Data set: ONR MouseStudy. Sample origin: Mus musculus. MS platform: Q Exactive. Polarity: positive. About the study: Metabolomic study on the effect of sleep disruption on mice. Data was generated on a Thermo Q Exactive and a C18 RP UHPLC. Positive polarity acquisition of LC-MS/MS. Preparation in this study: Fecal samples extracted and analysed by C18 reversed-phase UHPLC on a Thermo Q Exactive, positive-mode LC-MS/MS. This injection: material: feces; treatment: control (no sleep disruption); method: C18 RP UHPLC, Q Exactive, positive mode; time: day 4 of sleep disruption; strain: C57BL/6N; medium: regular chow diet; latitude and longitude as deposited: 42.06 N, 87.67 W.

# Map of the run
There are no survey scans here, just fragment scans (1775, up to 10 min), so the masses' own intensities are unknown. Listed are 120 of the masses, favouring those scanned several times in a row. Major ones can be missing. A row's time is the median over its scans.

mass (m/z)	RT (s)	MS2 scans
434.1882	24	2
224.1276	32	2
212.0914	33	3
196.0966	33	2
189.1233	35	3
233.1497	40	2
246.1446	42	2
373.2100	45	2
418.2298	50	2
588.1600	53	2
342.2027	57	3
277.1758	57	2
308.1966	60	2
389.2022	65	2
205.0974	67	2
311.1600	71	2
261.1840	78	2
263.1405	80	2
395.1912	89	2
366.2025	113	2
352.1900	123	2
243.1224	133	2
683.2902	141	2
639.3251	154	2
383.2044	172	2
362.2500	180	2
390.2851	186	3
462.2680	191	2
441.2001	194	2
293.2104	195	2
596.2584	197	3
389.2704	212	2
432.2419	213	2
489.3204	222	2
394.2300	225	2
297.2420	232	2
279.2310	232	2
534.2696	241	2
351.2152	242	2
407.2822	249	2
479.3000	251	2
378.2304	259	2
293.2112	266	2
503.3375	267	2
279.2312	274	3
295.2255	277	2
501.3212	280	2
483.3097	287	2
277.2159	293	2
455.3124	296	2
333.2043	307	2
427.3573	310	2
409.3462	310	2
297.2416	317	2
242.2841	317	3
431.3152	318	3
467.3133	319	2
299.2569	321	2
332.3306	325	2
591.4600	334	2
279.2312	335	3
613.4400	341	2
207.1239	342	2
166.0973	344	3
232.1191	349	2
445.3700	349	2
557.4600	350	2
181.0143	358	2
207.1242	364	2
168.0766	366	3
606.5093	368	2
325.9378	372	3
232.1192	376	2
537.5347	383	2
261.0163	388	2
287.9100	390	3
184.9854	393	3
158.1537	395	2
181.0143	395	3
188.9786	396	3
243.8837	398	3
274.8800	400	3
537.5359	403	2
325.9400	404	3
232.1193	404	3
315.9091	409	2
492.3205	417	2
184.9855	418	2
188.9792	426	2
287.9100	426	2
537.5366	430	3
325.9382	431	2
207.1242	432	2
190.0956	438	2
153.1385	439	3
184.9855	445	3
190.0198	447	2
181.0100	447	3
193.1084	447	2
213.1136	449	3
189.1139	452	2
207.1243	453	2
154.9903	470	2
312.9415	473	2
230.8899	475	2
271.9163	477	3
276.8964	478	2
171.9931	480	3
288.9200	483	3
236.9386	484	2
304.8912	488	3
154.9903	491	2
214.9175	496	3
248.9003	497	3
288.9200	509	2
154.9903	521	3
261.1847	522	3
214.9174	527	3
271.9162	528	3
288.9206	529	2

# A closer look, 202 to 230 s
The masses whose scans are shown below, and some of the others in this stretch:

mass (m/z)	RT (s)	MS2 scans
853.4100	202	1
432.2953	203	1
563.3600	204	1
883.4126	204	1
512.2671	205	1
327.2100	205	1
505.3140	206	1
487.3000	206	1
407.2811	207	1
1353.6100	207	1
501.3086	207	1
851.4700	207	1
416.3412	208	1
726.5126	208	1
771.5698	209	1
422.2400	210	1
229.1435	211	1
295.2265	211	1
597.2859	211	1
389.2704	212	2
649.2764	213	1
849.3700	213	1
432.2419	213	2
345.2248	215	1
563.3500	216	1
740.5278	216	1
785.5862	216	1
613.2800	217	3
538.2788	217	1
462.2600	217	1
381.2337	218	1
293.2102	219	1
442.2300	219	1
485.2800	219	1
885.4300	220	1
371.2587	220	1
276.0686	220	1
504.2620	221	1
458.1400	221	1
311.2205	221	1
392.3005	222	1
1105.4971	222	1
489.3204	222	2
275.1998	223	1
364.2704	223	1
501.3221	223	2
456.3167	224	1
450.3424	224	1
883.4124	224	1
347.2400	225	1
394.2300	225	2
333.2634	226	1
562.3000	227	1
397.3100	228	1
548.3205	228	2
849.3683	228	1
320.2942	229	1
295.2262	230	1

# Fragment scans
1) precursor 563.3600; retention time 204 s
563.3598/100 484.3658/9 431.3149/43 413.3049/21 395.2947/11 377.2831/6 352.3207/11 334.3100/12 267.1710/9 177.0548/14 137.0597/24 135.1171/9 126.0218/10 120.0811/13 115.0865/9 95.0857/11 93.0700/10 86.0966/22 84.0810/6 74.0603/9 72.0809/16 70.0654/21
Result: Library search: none. Formula: undetermined. Small ions: 135.1171 C10H15+, 120.0811 C8H10N+, 115.0865 C5H11N2O+, 95.0857 C7H11+, 93.0700 C7H9+, 86.0966 C5H12N+, 84.0810 C5H10N+, 74.0603 C3H8NO+, 72.0809 C4H10N+, 70.0654 C4H8N+. Often a marker: 120.0811 (phenylalanine immonium), 86.0966 (leucine or isoleucine immonium), 70.0654 (proline immonium); isomers are possible.

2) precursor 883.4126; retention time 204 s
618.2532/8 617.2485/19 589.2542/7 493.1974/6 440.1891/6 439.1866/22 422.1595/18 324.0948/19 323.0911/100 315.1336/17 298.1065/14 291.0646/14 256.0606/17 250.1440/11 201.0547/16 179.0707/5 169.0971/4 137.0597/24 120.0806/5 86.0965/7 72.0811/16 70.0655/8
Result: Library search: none. Formula: undetermined. Small ions: 86.0965 C5H12N+, 72.0811 C4H10N+, 70.0655 C4H8N+.

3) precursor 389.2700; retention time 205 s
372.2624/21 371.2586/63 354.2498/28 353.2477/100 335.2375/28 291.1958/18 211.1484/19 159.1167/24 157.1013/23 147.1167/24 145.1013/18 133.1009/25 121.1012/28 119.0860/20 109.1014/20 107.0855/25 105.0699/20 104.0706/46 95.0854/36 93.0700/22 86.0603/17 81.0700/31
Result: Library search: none. Formula: undetermined. Losses from the precursor: H2O to 371.2586, 2 H2O to 353.2477, 3 H2O to 335.2375. Small ions: 159.1167 C12H15+, 157.1013 C12H13+, 147.1167 C11H15+, 145.1013 C11H13+, 133.1009 C10H13+, 119.0860 C9H11+, 109.1014 C8H13+, 107.0855 C8H11+, 105.0699 C8H9+, 104.0706 C4H10NO2+, 95.0854 C7H11+, 93.0700 C7H9+, 86.0603 C4H8NO+, 81.0700 C6H9+.

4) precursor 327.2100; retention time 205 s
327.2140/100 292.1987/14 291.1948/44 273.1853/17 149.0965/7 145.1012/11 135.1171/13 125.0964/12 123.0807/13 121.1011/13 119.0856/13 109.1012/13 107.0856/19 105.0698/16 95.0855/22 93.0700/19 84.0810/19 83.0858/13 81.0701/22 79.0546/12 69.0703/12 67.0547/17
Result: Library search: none. Formula: undetermined. Small ions: 145.1012 C11H13+, 135.1171 C10H15+, 119.0856 C9H11+, 109.1012 C8H13+, 107.0856 C8H11+, 105.0698 C8H9+, 95.0855 C7H11+, 93.0700 C7H9+, 84.0810 C5H10N+, 83.0858 C6H11+, 81.0701 C6H9+, 79.0546 C6H7+, 69.0703 C5H9+, 67.0547 C5H7+. Often a marker: 84.0810 (lysine or pipecolate immonium); isomers are possible.

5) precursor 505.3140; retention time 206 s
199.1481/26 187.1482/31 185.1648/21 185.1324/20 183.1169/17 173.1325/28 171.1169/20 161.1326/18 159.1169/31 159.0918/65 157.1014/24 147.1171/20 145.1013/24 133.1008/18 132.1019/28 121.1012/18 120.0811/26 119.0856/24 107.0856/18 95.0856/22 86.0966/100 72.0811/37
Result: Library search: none. Ranked ion formulas (unconfirmed): C24H45N2O9+ 0.15. Small ions: 173.1325 C13H17+, 171.1169 C13H15+, 161.1326 C12H17+, 159.1169 C12H15+, 157.1014 C12H13+, 147.1171 C11H15+, 145.1013 C11H13+, 120.0811 C8H10N+, 119.0856 C9H11+, 107.0856 C8H11+, 95.0856 C7H11+, 86.0966 C5H12N+, 72.0811 C4H10N+. Often a marker: 120.0811 (phenylalanine immonium), 86.0966 (leucine or isoleucine immonium); isomers are possible.

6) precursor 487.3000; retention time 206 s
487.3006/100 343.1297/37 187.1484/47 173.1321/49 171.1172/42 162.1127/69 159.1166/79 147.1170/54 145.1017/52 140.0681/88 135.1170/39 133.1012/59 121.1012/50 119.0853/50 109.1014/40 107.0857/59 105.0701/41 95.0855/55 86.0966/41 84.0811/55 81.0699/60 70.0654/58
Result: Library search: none. Formula: undetermined. Small ions: 171.1172 C13H15+, 159.1166 C12H15+, 147.1170 C11H15+, 145.1017 C11H13+, 135.1170 C10H15+, 133.1012 C10H13+, 119.0853 C9H11+, 109.1014 C8H13+, 107.0857 C8H11+, 105.0701 C8H9+, 95.0855 C7H11+, 86.0966 C5H12N+, 84.0811 C5H10N+, 81.0699 C6H9+, 70.0654 C4H8N+. Often a marker: 86.0966 (leucine or isoleucine immonium), 84.0811 (lysine or pipecolate immonium), 70.0654 (proline immonium); isomers are possible.

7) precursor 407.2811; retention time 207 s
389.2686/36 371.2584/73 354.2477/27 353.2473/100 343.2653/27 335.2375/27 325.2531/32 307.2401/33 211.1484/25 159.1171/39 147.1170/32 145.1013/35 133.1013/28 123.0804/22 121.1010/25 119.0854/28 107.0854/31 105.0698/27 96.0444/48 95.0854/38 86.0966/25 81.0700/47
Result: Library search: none. Ranked ion formulas (unconfirmed): C23H40N2O2P+ 0.08. Losses from the precursor: 2 H2O to 371.2584, CH2O2 + H2O to 343.2653. Small ions: 159.1171 C12H15+, 147.1170 C11H15+, 145.1013 C11H13+, 133.1013 C10H13+, 119.0854 C9H11+, 107.0854 C8H11+, 105.0698 C8H9+, 95.0854 C7H11+, 86.0966 C5H12N+, 81.0700 C6H9+. Often a marker: 86.0966 (leucine or isoleucine immonium); isomers are possible.

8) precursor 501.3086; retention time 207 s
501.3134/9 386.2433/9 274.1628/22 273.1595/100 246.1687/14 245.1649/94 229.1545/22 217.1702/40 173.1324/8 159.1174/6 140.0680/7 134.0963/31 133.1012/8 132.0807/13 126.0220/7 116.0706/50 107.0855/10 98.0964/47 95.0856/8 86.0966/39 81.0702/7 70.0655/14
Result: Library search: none. Formula: undetermined. Small ions: 173.1324 C13H17+, 159.1174 C12H15+, 134.0963 C9H12N+, 133.1012 C10H13+, 132.0807 C9H10N+, 116.0706 C5H10NO2+, 107.0855 C8H11+, 98.0964 C6H12N+, 95.0856 C7H11+, 86.0966 C5H12N+, 81.0702 C6H9+, 70.0655 C4H8N+. Often a marker: 86.0966 (leucine or isoleucine immonium); isomers are possible.

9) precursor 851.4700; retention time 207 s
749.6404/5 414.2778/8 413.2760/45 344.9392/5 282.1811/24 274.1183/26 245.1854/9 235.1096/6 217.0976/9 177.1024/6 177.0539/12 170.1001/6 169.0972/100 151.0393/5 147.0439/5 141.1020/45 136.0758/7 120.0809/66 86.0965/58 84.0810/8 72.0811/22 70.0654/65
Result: Ion C43H63N8O10+, likely [M+H]+ of C43H62N8O10; structure open. Confidence 0.86.
Fragment ions: 70.0654 C4H8N+ | 72.0811 C4H10N+ | 84.0810 C5H10N+ | 86.0965 C5H12N+ | 120.0809 C8H10N+ | 136.0758 C8H10NO+ | 141.1020 C7H13N2O+ | 147.0439 C9H7O2+ | 151.0393 C8H7O3+ | 169.0972 C8H13N2O2+ | 177.0539 C10H9O3+ | 177.1024 C10H13N2O+ | 217.0976 C12H13N2O2+ | 235.1096 C12H15N2O3+ | 245.1854 C12H25N2O3+ | 274.1183 C14H16N3O3+ | 282.1811 C14H24N3O3+
Structure candidates for C43H62N8O10 [M+H]+, most likely first: 0.10 CC(C)CC(NC(=O)C(CC(C)C)NC(=O)C(C)NC(=O)C1CCCN1C(=O)C(Cc1ccccc1)NC(=O)CNC(=O)C(CO)NC(=O)C(N)Cc1ccccc1)C(=O)O (in silico) | 0.90 none of these

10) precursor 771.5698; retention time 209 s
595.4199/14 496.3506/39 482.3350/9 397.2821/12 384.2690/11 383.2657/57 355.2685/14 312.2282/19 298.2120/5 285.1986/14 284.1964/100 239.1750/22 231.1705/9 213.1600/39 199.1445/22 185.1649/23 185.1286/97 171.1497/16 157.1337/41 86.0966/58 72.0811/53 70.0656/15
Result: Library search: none. Formula: undetermined. Small ions: 86.0966 C5H12N+, 72.0811 C4H10N+, 70.0656 C4H8N+. Often a marker: 86.0966 (leucine or isoleucine immonium); isomers are possible.

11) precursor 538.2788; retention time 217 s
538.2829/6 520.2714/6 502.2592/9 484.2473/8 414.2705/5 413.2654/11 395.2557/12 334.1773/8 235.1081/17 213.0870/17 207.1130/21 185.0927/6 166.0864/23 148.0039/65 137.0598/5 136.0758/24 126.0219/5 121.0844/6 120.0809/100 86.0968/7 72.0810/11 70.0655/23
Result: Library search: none. Formula: undetermined. Small ions: 120.0809 C8H10N+, 86.0968 C5H12N+, 72.0810 C4H10N+, 70.0655 C4H8N+. Often a marker: 120.0809 (phenylalanine immonium), 70.0655 (proline immonium); isomers are possible.

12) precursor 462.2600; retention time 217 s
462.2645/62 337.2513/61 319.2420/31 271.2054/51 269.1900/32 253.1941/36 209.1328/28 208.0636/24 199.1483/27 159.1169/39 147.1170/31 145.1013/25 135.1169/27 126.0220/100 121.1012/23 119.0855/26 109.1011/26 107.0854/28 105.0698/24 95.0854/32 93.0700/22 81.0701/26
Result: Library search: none. Ranked ion formulas (unconfirmed): C22H41NO7P+ 0.20; C24H36N3O6+ 0.11. Small ions: 159.1169 C12H15+, 147.1170 C11H15+, 145.1013 C11H13+, 135.1169 C10H15+, 119.0855 C9H11+, 109.1011 C8H13+, 107.0854 C8H11+, 105.0698 C8H9+, 95.0854 C7H11+, 93.0700 C7H9+, 81.0701 C6H9+.

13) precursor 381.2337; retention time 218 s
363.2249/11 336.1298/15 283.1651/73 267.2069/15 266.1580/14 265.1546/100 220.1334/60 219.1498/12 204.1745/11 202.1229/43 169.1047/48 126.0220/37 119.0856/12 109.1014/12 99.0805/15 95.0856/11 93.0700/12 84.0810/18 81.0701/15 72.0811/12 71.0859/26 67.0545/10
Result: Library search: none. Formula: undetermined. Losses from the precursor: H2O to 363.2249. Small ions: 119.0856 C9H11+, 109.1014 C8H13+, 95.0856 C7H11+, 93.0700 C7H9+, 84.0810 C5H10N+, 81.0701 C6H9+, 72.0811 C4H10N+, 71.0859 C5H11+, 67.0545 C5H7+. Often a marker: 84.0810 (lysine or pipecolate immonium); isomers are possible.

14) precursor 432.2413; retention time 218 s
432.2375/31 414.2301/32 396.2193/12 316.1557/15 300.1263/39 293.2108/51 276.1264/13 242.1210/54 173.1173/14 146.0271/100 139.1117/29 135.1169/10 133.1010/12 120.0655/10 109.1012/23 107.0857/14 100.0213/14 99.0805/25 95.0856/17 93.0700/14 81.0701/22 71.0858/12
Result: Ion C21H38NO6S+, likely [M+H]+ of C21H37NO6S; structure open. Confidence 0.87.
Fragment ions: 71.0858 C5H11+ | 81.0701 C6H9+ | 93.0700 C7H9+ | 95.0856 C7H11+ | 99.0805 C6H11O+ | 100.0213 C4H6NS+ | 107.0857 C8H11+ | 109.1012 C8H13+ | 120.0655 C4H10NO3+ | 133.1010 C10H13+ | 135.1169 C10H15+ | 139.1117 C9H15O+ | 146.0271 C5H8NO2S+ | 173.1173 C9H17O3+ | 242.1210 C12H20NO2S+ | 276.1264 C12H22NO4S+ | 293.2108 C18H29O3+ | 300.1263 C14H22NO4S+ | 316.1557 C15H26NO4S+ | 396.2193 C21H34NO4S+ loss of 2 H2O | 414.2301 C21H36NO5S+ loss of H2O | 432.2375 C21H38NO6S+ (precursor)

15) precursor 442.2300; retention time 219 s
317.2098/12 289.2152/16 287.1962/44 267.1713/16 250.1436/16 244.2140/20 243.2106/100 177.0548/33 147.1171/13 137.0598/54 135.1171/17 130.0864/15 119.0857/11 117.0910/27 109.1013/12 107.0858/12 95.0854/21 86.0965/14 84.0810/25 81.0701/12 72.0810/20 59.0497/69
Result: Tentative composition C22H36NO6S+. Confidence 0.65.
Fragment ions: 59.0497 C3H7O+ | 72.0810 C4H10N+ | 81.0701 C6H9+ | 84.0810 C5H10N+ | 86.0965 C5H12N+ | 95.0854 C7H11+ | 107.0858 C8H11+ | 109.1013 C8H13+ | 117.0910 C6H13O2+ | 119.0857 C9H11+ | 130.0864 C6H12NO2+ | 135.1171 C10H15+ | 137.0598 C8H9O2+ | 147.1171 C11H15+ | 177.0548 C10H9O3+ | 243.2106 C18H27+ | 250.1436 C14H20NO3+ | 289.2152 C19H29O2+ | 317.2098 C20H29O3+

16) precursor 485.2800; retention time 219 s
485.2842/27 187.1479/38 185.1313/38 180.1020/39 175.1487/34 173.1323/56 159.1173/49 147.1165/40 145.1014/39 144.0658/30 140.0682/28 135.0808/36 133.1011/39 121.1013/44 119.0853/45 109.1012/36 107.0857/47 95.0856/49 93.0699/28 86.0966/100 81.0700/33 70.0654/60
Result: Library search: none. Ranked ion formulas (unconfirmed): C31H37N2O3+ 0.10. Small ions: 173.1323 C13H17+, 159.1173 C12H15+, 147.1165 C11H15+, 145.1014 C11H13+, 144.0658 C6H10NO3+, 133.1011 C10H13+, 119.0853 C9H11+, 109.1012 C8H13+, 107.0857 C8H11+, 95.0856 C7H11+, 93.0699 C7H9+, 86.0966 C5H12N+, 81.0700 C6H9+, 70.0654 C4H8N+. Often a marker: 86.0966 (leucine or isoleucine immonium), 70.0654 (proline immonium); isomers are possible.

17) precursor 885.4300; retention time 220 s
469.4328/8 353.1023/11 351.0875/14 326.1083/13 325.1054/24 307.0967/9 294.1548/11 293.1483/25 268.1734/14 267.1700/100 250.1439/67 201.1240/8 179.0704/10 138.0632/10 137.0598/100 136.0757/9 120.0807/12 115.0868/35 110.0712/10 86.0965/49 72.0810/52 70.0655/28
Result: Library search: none. Formula: undetermined. Small ions: 120.0807 C8H10N+, 115.0868 C5H11N2O+, 86.0965 C5H12N+, 72.0810 C4H10N+, 70.0655 C4H8N+. Often a marker: 86.0965 (leucine or isoleucine immonium), 70.0655 (proline immonium); isomers are possible.

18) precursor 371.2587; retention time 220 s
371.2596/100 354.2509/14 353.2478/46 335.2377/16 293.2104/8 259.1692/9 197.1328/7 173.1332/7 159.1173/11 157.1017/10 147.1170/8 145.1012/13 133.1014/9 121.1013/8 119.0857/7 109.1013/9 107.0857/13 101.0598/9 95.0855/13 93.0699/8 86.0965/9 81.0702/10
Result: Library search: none. Formula: undetermined. Losses from the precursor: H2O to 353.2478, 2 H2O to 335.2377, C6H6 to 293.2104. Small ions: 173.1332 C13H17+, 159.1173 C12H15+, 157.1017 C12H13+, 147.1170 C11H15+, 145.1012 C11H13+, 133.1014 C10H13+, 119.0857 C9H11+, 109.1013 C8H13+, 107.0857 C8H11+, 95.0855 C7H11+, 93.0699 C7H9+, 86.0965 C5H12N+, 81.0702 C6H9+. Often a marker: 86.0965 (leucine or isoleucine immonium); isomers are possible.

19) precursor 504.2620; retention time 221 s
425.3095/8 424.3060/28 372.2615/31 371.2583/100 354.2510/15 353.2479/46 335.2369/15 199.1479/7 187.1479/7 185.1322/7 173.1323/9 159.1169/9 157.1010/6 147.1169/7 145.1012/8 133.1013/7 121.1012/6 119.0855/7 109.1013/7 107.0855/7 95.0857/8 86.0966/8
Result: Ion formula C24H42NO8S+; adduct and structure open. This scan alone may not settle the call.

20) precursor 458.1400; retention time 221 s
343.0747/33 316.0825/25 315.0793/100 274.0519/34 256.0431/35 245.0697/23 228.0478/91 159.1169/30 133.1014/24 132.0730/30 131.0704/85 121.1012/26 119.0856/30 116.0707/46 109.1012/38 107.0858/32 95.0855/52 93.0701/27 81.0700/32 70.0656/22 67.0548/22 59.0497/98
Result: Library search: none. Ranked ion formulas (unconfirmed): C18H24N3O11+ 0.27. Small ions: 159.1169 C12H15+, 133.1014 C10H13+, 119.0856 C9H11+, 116.0707 C5H10NO2+, 109.1012 C8H13+, 107.0858 C8H11+, 95.0855 C7H11+, 93.0701 C7H9+, 81.0700 C6H9+, 70.0656 C4H8N+, 67.0548 C5H7+, 59.0497 C3H7O+. Often a marker: 70.0656 (proline immonium); isomers are possible.

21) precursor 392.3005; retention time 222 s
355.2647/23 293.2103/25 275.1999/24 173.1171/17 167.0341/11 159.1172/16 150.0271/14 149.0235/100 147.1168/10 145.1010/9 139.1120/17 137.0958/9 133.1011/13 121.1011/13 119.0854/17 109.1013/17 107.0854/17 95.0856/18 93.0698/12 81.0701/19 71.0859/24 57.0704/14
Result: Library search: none. Formula: undetermined. Small ions: 159.1172 C12H15+, 147.1168 C11H15+, 145.1010 C11H13+, 133.1011 C10H13+, 119.0854 C9H11+, 109.1013 C8H13+, 107.0854 C8H11+, 95.0856 C7H11+, 93.0698 C7H9+, 81.0701 C6H9+, 71.0859 C5H11+, 57.0704 C4H9+.

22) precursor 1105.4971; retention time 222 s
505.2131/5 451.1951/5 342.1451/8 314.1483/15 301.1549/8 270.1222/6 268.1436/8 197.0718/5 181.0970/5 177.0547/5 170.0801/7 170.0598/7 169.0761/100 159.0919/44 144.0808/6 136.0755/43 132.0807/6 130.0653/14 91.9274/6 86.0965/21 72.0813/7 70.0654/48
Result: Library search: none. Formula: undetermined. Small ions: 144.0808 C10H10N+, 132.0807 C9H10N+, 130.0653 C9H8N+, 86.0965 C5H12N+, 72.0813 C4H10N+, 70.0654 C4H8N+. Often a marker: 86.0965 (leucine or isoleucine immonium), 70.0654 (proline immonium); isomers are possible.

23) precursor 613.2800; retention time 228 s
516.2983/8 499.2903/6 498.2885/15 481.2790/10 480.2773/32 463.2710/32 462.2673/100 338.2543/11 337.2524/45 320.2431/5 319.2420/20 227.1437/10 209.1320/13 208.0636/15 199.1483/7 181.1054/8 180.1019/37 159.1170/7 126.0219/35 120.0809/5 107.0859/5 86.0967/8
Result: Tentatively 3-Sulfocholyltaurine, CC(CCC(=O)NCCS(=O)(=O)O)C1CCC2C3C(O)CC4CC(OS(=O)(=O)O)CCC4(C)C3CC(O)C12C or a related isomer (C26H45NO10S2, [M+NH4]+). Confidence 0.52.
Fragment ions: 86.0967 C5H12N+ | 107.0859 C8H11+ | 120.0809 C8H10N+ | 126.0219 C2H8NO3S+ | 159.1170 C12H15+ | 180.1019 C10H14NO2+ | 199.1483 C15H19+ | 208.0636 C7H14NO4S+ | 227.1437 C16H19O+ | 480.2773 C22H42NO10+ | 498.2885 C23H48NO6S2+ | 516.2983 C26H46NO7S+ loss of H3NO3S
Structure candidates for C26H45NO10S2 [M+NH4]+, most likely first: 0.28 3-Sulfocholyltaurine, CC(CCC(=O)NCCS(=O)(=O)O)C1CCC2C3C(O)CC4CC(OS(=O)(=O)O)CCC4(C)C3CC(O)C12C | 0.14 CC(CCC(=O)NCCS(=O)(=O)O)C1CCC2C3C(OS(=O)(=O)O)CC4CC(O)CCC4(C)C3CC(O)C12C | 0.03 CC(CCC(=O)NCCS(=O)(=O)O)C1CCC2C3C(O)CC4CC(O)CCC4(C)C3CC(OS(=O)(=O)O)C12C (in silico) | 0.55 none of these

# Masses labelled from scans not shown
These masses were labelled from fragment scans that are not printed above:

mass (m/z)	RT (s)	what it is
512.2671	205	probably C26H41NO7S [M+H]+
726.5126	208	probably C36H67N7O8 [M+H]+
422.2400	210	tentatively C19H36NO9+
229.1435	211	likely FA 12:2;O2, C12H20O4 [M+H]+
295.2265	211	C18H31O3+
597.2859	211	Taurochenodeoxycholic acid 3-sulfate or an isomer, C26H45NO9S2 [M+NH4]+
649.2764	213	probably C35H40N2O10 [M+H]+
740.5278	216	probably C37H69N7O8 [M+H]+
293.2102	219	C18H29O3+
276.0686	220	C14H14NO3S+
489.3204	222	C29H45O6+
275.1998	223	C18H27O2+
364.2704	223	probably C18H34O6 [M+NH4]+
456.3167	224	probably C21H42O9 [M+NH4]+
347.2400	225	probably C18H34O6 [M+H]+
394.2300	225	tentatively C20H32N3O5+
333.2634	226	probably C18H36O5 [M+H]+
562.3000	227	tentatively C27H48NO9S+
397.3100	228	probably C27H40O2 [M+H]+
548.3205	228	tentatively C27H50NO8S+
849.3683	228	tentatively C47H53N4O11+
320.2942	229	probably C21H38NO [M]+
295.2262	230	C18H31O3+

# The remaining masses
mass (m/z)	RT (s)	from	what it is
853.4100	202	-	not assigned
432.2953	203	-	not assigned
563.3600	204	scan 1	not assigned
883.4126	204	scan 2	not assigned
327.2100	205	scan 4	not assigned
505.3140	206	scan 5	not assigned
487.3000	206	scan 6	not assigned
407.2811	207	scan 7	not assigned
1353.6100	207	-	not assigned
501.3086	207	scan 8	not assigned
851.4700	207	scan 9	probably C43H62N8O10 [M+H]+
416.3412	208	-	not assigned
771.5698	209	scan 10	not assigned
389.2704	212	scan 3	not assigned
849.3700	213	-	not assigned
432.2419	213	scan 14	probably C21H37NO6S [M+H]+
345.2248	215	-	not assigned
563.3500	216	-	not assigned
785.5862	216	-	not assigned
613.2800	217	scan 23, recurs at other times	tentatively 3-Sulfocholyltaurine or an isomer, C26H45NO10S2 [M+NH4]+ (perhaps background, or a peak's tail)
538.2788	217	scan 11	not assigned
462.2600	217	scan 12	not assigned
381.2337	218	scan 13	not assigned
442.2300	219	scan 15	tentatively C22H36NO6S+
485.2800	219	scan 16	not assigned
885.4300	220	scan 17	not assigned
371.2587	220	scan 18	not assigned
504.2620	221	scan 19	probably C24H42NO8S+
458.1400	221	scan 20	not assigned
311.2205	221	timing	probably [M+H-2H2O]+ of the molecule that gives 347.2400 (C18H34O6)
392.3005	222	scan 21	not assigned
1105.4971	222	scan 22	not assigned
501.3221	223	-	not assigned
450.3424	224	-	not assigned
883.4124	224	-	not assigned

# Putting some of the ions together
- At 225 s, 2 masses probably come from one molecule, C18H34O6: 347.2400 [M+H]+ and 311.2205 [M+H-2H2O]+.